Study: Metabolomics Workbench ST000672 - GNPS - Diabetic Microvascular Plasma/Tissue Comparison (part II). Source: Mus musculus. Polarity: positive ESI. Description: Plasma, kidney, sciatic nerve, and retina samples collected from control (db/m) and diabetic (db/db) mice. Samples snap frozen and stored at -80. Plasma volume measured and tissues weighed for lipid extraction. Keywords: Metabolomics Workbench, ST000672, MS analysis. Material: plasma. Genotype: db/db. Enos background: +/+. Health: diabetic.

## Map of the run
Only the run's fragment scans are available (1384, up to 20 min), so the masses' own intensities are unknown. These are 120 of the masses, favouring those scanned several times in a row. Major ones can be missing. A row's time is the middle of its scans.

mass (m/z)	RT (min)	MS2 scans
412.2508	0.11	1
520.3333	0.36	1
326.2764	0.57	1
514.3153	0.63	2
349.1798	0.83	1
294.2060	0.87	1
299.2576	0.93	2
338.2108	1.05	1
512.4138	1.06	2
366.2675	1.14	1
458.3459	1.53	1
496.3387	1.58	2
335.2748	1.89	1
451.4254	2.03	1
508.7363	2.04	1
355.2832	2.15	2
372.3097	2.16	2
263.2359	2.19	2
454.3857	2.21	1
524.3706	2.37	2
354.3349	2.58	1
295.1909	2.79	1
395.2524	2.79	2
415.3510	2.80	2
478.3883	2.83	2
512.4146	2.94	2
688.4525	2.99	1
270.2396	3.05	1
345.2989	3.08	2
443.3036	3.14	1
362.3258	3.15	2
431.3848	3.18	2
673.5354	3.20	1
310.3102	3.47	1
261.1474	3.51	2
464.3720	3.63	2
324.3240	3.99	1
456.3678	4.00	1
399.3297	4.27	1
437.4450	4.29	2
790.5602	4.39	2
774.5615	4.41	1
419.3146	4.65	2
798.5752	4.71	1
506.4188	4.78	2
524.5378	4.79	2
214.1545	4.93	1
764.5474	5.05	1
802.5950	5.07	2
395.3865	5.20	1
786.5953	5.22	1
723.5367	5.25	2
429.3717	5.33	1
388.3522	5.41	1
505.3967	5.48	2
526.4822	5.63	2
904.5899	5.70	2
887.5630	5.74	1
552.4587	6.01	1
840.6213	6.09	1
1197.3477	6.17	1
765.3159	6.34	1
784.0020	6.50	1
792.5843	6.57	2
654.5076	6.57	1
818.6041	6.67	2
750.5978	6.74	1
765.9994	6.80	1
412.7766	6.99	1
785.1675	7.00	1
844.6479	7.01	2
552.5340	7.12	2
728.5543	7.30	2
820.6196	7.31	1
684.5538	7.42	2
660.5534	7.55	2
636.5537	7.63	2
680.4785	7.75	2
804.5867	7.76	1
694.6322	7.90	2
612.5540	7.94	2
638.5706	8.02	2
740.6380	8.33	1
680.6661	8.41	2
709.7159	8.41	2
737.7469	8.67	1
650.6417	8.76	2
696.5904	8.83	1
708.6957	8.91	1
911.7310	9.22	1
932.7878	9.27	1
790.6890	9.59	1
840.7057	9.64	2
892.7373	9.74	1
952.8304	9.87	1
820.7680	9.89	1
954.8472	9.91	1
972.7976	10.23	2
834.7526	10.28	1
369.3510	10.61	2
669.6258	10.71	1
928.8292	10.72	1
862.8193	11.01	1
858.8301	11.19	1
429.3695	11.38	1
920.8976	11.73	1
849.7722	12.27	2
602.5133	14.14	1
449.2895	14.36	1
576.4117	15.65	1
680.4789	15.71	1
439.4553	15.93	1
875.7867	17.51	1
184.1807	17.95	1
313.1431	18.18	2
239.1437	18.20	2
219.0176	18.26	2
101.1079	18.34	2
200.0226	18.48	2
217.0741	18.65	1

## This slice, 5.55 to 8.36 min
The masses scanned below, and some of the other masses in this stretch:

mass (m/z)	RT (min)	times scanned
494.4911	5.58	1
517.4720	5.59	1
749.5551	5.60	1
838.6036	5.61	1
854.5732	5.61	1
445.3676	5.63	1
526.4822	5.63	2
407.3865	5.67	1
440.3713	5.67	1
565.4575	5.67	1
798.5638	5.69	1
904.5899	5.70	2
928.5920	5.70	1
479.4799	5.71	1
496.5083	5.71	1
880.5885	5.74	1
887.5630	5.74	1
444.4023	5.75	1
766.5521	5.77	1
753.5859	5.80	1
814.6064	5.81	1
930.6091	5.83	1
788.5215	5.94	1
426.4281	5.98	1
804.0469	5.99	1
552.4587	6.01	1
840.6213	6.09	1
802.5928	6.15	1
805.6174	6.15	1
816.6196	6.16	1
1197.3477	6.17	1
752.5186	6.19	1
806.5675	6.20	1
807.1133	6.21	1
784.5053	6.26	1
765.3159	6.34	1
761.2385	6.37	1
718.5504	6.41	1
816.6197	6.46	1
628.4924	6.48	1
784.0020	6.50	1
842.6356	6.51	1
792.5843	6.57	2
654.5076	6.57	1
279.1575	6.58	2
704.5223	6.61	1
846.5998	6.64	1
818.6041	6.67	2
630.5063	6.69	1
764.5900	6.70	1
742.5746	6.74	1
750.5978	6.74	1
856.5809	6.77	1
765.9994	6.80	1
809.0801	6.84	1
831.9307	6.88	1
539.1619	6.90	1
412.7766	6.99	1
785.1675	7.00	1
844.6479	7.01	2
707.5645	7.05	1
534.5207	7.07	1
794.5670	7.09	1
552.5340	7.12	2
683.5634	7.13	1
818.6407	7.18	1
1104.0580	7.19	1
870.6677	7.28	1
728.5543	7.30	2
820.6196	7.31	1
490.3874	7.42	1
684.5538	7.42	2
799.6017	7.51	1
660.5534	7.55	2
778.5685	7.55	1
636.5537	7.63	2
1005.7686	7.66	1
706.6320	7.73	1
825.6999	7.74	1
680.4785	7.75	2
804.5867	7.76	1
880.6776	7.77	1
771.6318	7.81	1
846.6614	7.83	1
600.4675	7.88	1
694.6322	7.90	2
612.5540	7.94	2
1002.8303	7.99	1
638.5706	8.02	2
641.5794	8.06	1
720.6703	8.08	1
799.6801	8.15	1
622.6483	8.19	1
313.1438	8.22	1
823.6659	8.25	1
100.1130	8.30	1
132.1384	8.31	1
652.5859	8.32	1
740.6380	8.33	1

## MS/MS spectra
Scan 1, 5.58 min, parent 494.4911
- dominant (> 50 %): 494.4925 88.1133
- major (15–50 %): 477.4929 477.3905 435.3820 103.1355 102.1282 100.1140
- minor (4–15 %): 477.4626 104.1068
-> By mass alone: 104.1068 C5H14NO+, 102.1282 C6H16N+, 88.1133 C5H14N+.

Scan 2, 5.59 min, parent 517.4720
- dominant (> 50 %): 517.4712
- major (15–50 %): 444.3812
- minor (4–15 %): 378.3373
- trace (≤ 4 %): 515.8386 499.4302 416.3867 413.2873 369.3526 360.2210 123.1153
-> Ranked ion formulas (unconfirmed): C33H61N2O2+ 0.79. The first would be C33H60N2O2 as [M+H]+. Under C33H61N2O2+: fragments: 444.3812 C29H50NO2+, 416.3867 C28H50NO+, 378.3373 C24H44NO2+, 369.3526 C27H45+.

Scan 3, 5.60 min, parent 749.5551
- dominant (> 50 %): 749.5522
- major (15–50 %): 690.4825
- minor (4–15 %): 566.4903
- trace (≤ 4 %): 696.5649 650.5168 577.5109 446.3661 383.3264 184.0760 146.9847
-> Likely formula C41H79N2O6P ([M+Na]+, ion C41H79N2NaO6P+).
Annotated peaks: 184.0760: C12H10NO+; 690.4825: C38H70NNaO6P+ (C3H9N lost); 749.5522: precursor

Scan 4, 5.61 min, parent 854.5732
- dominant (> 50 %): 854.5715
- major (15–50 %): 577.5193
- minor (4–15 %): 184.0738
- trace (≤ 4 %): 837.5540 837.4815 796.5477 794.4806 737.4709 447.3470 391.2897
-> Ion formula probably C43H85NO13P+.
Annotated peaks: 184.0738: C5H15NO4P+; 447.3470: C28H47O4+; 577.5193: C37H69O4+; 837.5540: C43H82O13P+ (NH3 lost); 854.5715: precursor

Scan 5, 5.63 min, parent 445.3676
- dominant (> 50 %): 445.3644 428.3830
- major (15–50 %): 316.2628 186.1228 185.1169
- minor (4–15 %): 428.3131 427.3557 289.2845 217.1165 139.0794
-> Ion formula probably C29H49O3+. A better scan would help confirm this.

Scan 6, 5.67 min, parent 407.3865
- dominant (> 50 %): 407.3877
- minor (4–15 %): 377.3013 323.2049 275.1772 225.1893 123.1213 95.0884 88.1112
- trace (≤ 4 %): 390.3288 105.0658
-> Ion formula probably C27H51O2+. Another ion of the same compound would help confirm this.

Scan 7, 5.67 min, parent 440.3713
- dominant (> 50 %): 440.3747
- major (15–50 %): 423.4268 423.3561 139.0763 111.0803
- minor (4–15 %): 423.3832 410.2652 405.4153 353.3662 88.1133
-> Ion formula probably C26H50NO4+.

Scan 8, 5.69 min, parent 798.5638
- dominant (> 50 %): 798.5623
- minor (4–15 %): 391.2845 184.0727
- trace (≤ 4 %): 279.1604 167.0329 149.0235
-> Likely the lipid PC 36:4;O (C44H80NO9P, [M+H]+).
Annotated peaks: 149.0235: C8H5O3+; 167.0329: C8H7O4+; 184.0727: C5H15NO4P+; 279.1604: C16H23O4+; 391.2845: C24H39O4+; 798.5623: precursor

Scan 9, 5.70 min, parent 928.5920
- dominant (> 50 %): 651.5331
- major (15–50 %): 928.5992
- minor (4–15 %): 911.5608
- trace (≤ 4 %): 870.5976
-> Tentatively the lipid PI 40:6 (C49H83O13P, [M+NH4]+).
Annotated peaks: 911.5608: C49H84O13P+ (NH3 lost); 928.5992: precursor

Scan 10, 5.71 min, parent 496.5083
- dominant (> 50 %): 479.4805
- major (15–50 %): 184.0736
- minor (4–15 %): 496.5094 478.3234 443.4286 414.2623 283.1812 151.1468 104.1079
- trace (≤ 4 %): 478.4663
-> Composition C32H66NO2+; not identified further. A better scan would help confirm this.
Annotated peaks: 479.4805: C32H63O2+ (NH3 lost); 496.5094: precursor

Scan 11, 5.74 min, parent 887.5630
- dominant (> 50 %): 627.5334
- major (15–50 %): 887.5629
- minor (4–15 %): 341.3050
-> Likely formula C47H83O13P ([M+H]+, ion C47H84O13P+).
Annotated peaks: 341.3050: C21H41O3+; 627.5334: C41H71O4+; 887.5629: precursor

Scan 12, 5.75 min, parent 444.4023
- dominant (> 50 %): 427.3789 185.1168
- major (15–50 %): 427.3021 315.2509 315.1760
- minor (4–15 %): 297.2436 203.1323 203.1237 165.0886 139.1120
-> Losses from the precursor: NH3 to 427.3789.

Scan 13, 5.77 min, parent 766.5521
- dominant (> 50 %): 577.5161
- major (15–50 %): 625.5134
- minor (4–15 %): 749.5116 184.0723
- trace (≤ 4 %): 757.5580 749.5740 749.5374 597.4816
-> Likely formula C40H77O10P ([M+NH4]+, ion C40H81NO10P+). A better scan would help confirm this.
Annotated peaks: 184.0723: C5H15NO4P+; 577.5161: C37H69O4+; 625.5134: C34H74O7P+

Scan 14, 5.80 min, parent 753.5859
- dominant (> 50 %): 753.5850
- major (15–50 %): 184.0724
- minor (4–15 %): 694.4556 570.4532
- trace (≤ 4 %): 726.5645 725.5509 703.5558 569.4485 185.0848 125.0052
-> Likely formula C43H81N2O6P ([M+H]+, ion C43H82N2O6P+).
Annotated peaks: 184.0724: C5H15NO4P+; 703.5558: C42H76N2O4P+; 753.5850: precursor

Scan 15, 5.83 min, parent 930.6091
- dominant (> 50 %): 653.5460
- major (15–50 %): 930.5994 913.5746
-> Likely formula C49H85O13P ([M+NH4]+, ion C49H89NO13P+). Class: Glycerophospholipids.
Annotated peaks: 913.5746: C49H86O13P+ (NH3 lost); 930.5994: precursor

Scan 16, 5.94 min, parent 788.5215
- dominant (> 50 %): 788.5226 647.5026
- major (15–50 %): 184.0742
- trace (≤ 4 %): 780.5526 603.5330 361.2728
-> Composition C45H75NO8P+; not identified further.
Annotated peaks: 184.0742: C5H15NO4P+; 647.5026: C43H67O4+; 788.5226: precursor

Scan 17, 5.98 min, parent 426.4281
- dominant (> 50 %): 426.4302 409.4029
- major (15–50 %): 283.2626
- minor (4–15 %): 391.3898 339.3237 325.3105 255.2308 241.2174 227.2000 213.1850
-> Ion formula probably C27H56NO2+.
Annotated peaks: 213.1850: C13H25O2+; 227.2000: C14H27O2+; 241.2174: C15H29O2+; 255.2308: C16H31O2+; 283.2626: C18H35O2+; 325.3105: C21H41O2+; 339.3237: C22H43O2+ (C5H13N lost); 409.4029: C27H53O2+ (NH3 lost); 426.4302: precursor

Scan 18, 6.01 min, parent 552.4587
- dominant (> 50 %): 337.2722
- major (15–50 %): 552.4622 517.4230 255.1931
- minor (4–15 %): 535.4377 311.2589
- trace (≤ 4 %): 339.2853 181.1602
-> DG 12:1_18:2, C33H58O5, [M+NH4]+; diacylglycerol by its class-specific fragments.
Annotated peaks: 311.2589: C19H35O3+; 337.2722: C21H37O3+; 517.4230: C33H57O4+ (H2O + NH3 lost); 535.4377: C33H59O5+ (NH3 lost); 552.4622: precursor

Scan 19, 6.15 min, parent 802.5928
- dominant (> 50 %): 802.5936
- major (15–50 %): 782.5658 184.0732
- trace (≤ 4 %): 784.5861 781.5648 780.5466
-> Ion formula probably C44H85NO9P+.

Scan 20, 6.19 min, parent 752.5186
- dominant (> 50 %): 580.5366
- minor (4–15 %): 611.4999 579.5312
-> Ion formula probably C42H75NO8P+.

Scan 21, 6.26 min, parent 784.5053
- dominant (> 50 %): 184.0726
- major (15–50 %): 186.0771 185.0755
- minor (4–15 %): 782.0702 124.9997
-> Tentatively the lipid PC 34:5;O2 (C42H74NO10P, [M+H]+).
Annotated peaks: 124.9997: C2H6O4P+; 184.0726: C5H15NO4P+

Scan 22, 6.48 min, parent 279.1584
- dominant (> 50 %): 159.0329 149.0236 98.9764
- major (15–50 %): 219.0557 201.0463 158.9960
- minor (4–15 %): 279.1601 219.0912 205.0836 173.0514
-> Probably not a sample metabolite as such: calcium adduct ion, CaC10H27N2O4+.

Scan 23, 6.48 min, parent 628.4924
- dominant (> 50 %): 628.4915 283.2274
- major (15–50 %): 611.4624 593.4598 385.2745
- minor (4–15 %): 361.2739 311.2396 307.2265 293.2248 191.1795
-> Lipid: DG 14:1_22:6 (C39H62O5, [M+NH4]+).
Annotated peaks: 191.1795: C14H23+; 283.2274: C17H31O3+; 293.2248: C22H29+; 307.2265: C19H31O3+; 361.2739: C23H37O3+; 385.2745: C25H37O3+; 593.4598: C39H61O4+ (H2O + NH3 lost); 628.4915: precursor

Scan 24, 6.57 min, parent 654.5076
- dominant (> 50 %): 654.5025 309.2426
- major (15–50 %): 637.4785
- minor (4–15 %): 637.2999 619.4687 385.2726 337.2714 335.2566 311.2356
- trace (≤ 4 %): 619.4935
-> [M+NH4]+ of DG 16:2_22:6, C41H64O5 (rule-based lipid annotation). Chain lengths come from the fragments; sn-positions and double-bond positions are open.
Annotated peaks: 309.2426: C19H33O3+; 311.2356: C22H31O+; 335.2566: C21H35O3+; 385.2726: C25H37O3+; 619.4687: C41H63O4+ (H2O + NH3 lost); 637.4785: C41H65O5+ (NH3 lost); 654.5025: precursor

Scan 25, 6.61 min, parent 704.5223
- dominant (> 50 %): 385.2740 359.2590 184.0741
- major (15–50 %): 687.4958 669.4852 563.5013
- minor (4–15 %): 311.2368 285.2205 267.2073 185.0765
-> Losses from the precursor: NH3 to 687.4958, H2O + NH3 to 669.4852. Ranked ion formulas (unconfirmed): C38H75NO8P+ 0.77. The first would be C38H74NO8P as [M+H]+. Under C38H75NO8P+: fragment formulas: 687.4958 C38H72O8P+, 669.4852 C38H70O7P+, 563.5013 C36H67O4+, 359.2590 C23H35O3+, 285.2205 C20H29O+, 267.2073 C13H32O3P+, 184.0741 C5H15NO4P+. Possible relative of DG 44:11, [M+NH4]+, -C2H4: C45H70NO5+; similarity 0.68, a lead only.

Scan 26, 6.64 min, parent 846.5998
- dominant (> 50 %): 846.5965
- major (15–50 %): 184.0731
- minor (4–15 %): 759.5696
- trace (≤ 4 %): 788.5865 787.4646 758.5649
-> Formula only (level 4): ion C49H85NO8P+; adduct uncertain.
Annotated peaks: 184.0731: C5H15NO4P+; 759.5696: C46H80O6P+ (C3H5NO2 lost); 846.5965: precursor

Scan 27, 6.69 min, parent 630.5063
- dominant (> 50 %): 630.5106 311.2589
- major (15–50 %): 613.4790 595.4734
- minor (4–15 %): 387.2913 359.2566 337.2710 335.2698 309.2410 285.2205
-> Level 3: DG 16:1_20:5 | C39H64O5 | [M+NH4]+. Chain lengths come from the fragments; sn-positions and double-bond positions are open.
Annotated peaks: 285.2205: C20H29O+; 309.2410: C19H33O3+; 311.2589: C19H35O3+; 359.2566: C23H35O3+; 387.2913: C25H39O3+; 595.4734: C39H63O4+ (H2O + NH3 lost); 613.4790: C39H65O5+ (NH3 lost); 630.5106: precursor

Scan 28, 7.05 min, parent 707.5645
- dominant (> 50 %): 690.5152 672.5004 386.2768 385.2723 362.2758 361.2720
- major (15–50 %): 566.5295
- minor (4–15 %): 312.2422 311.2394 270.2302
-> Unassigned.

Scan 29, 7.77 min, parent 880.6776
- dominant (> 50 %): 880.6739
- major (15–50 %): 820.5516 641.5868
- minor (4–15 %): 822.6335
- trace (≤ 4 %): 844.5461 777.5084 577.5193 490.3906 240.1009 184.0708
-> Ion formula probably C51H95NO8P+.
Annotated peaks: 490.3906: C30H52NO4+; 577.5193: C37H69O4+; 641.5868: C43H77O3+; 822.6335: C48H89NO7P+ (C3H6O lost); 880.6739: precursor

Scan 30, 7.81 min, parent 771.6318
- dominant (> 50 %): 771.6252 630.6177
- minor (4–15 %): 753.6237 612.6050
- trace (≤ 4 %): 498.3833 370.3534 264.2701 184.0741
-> Losses from the precursor: H2O to 753.6237, C2H8NO4P to 630.6177.

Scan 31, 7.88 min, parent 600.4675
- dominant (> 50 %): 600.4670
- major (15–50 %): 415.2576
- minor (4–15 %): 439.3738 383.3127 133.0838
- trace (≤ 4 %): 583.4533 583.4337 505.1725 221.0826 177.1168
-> Ion formula probably C30H66NO10+. This spectrum alone may not be enough to confirm it.

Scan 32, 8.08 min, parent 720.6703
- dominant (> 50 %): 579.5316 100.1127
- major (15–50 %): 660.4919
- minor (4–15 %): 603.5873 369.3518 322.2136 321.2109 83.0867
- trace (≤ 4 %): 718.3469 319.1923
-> By mass alone: 100.1127 C6H14N+, 83.0867 C6H11+.

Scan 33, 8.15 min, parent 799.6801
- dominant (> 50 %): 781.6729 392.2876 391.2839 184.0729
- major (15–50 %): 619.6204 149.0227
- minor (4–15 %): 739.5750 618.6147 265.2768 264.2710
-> Losses from the precursor: H2O to 781.6729, C6H12O6 to 619.6204.

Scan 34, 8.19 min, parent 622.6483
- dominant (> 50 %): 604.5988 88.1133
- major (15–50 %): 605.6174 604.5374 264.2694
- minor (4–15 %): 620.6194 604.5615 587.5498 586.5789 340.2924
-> Reads as inorganic or metal-containing ion.

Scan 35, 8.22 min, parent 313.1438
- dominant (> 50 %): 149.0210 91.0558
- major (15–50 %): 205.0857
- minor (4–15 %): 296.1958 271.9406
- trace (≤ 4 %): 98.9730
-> Ion formula probably C19H21O4+. A better scan would help confirm this. Some main peaks are unassigned, so the spectrum may be mixed.

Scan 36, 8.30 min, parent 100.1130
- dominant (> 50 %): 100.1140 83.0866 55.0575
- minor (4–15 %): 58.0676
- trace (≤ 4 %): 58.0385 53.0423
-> Losses from the precursor: NH3 to 83.0866. By mass alone: 83.0866 C6H11+.

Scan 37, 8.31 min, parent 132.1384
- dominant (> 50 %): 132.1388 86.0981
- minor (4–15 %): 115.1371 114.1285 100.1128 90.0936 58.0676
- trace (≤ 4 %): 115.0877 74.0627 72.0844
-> Composition C7H18NO+; not identified further. A better scan would help confirm this.

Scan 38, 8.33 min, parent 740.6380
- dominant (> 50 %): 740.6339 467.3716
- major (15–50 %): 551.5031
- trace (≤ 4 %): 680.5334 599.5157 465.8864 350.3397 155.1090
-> Ranked ion formulas (unconfirmed): C44H86NO7+ 0.80. The first would be C44H85NO7 as [M+H]+. Under C44H86NO7+: assigned ions: 551.5031 C35H67O4+, 467.3716 C28H51O5+. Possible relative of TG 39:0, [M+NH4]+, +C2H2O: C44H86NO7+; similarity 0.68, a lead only.

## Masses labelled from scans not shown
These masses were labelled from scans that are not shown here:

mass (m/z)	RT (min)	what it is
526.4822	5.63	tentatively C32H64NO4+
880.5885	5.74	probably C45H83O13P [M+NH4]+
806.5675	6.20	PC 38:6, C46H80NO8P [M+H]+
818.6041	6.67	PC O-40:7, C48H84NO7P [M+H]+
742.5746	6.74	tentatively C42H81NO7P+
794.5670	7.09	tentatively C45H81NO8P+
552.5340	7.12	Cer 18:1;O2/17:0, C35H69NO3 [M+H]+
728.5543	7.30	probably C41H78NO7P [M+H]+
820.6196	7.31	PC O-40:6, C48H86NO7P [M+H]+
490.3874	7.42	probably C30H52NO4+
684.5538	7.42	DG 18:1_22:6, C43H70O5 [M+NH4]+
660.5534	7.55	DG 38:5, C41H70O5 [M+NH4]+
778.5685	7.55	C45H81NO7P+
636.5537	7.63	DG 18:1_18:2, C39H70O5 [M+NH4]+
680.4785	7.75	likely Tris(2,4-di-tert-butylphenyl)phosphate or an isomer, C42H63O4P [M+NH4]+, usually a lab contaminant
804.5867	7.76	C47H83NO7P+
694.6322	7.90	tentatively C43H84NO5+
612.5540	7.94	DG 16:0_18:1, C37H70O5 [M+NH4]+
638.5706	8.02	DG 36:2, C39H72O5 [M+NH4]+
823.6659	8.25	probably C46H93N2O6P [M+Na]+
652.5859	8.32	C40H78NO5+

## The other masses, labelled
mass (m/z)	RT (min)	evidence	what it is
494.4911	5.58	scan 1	unassigned
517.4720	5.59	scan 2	unassigned
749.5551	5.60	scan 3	probably C41H79N2O6P [M+Na]+
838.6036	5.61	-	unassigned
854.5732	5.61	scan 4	tentatively C43H85NO13P+
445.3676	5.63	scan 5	tentatively C29H49O3+
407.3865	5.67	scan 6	tentatively C27H51O2+
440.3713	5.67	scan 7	tentatively C26H50NO4+
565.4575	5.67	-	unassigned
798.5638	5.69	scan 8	likely PC 36:4;O, C44H80NO9P [M+H]+
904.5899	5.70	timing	probably [M+NH4]+ of the molecule that gives 887.5630 (C47H83O13P)
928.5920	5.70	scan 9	tentatively PI 40:6, C49H83O13P [M+NH4]+
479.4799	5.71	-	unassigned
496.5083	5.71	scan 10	probably C32H66NO2+
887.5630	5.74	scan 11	probably C47H83O13P [M+H]+
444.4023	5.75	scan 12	unassigned
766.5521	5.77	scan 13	probably C40H77O10P [M+NH4]+
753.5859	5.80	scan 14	probably C43H81N2O6P [M+H]+
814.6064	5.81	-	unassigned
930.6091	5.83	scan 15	probably C49H85O13P [M+NH4]+
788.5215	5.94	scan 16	C45H75NO8P+
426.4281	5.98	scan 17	tentatively C27H56NO2+
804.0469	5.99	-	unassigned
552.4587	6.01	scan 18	DG 12:1_18:2, C33H58O5 [M+NH4]+
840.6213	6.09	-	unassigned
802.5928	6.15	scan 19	tentatively C44H85NO9P+
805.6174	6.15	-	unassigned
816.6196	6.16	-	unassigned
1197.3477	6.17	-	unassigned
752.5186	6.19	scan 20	tentatively C42H75NO8P+
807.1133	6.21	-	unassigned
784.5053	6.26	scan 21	tentatively PC 34:5;O2, C42H74NO10P [M+H]+
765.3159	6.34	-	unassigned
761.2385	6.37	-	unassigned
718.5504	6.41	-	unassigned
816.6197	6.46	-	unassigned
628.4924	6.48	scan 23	DG 14:1_22:6, C39H62O5 [M+NH4]+
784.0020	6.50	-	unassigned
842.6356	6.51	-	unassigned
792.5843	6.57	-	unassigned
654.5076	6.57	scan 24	DG 16:2_22:6, C41H64O5 [M+NH4]+
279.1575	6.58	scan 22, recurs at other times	probably a calcium adduct ion (perhaps background, or a peak's tail)
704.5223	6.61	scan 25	unassigned
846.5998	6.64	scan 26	C49H85NO8P+
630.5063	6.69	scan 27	DG 16:1_20:5, C39H64O5 [M+NH4]+
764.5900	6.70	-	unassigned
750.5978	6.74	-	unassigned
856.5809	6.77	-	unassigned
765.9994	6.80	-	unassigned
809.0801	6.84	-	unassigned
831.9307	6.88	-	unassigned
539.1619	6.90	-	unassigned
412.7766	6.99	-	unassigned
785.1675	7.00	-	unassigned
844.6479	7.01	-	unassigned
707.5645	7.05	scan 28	unassigned
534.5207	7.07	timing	probably [M+H-H2O]+ of the molecule that gives 552.5340 (Cer 18:1;O2/17:0)
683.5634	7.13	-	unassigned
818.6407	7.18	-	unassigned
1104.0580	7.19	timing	probably [2M+H]+ of the molecule that gives 552.5340 (Cer 18:1;O2/17:0)
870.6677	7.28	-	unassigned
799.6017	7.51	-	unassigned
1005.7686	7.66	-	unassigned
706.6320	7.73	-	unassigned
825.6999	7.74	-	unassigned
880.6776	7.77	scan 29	tentatively C51H95NO8P+
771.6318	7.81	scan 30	unassigned
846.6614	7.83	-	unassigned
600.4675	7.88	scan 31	tentatively C30H66NO10+
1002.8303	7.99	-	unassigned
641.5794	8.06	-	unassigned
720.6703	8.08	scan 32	unassigned
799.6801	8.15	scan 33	unassigned
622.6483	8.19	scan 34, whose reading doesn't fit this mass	unassigned
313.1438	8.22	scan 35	tentatively C19H21O4+ (the spectrum may be mixed)
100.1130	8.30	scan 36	unassigned
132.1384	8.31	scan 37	probably C7H18NO+
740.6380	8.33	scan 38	unassigned

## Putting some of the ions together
- At 5.74 min, 2 masses probably come from one molecule, C47H83O13P: 887.5630 [M+H]+ and 904.5899 [M+NH4]+.
- At 7.12 min, 3 masses probably come from one molecule, Cer 18:1;O2/17:0 (C35H69NO3): 552.5340 [M+H]+, 534.5207 [M+H-H2O]+ and 1104.0580 [2M+H]+.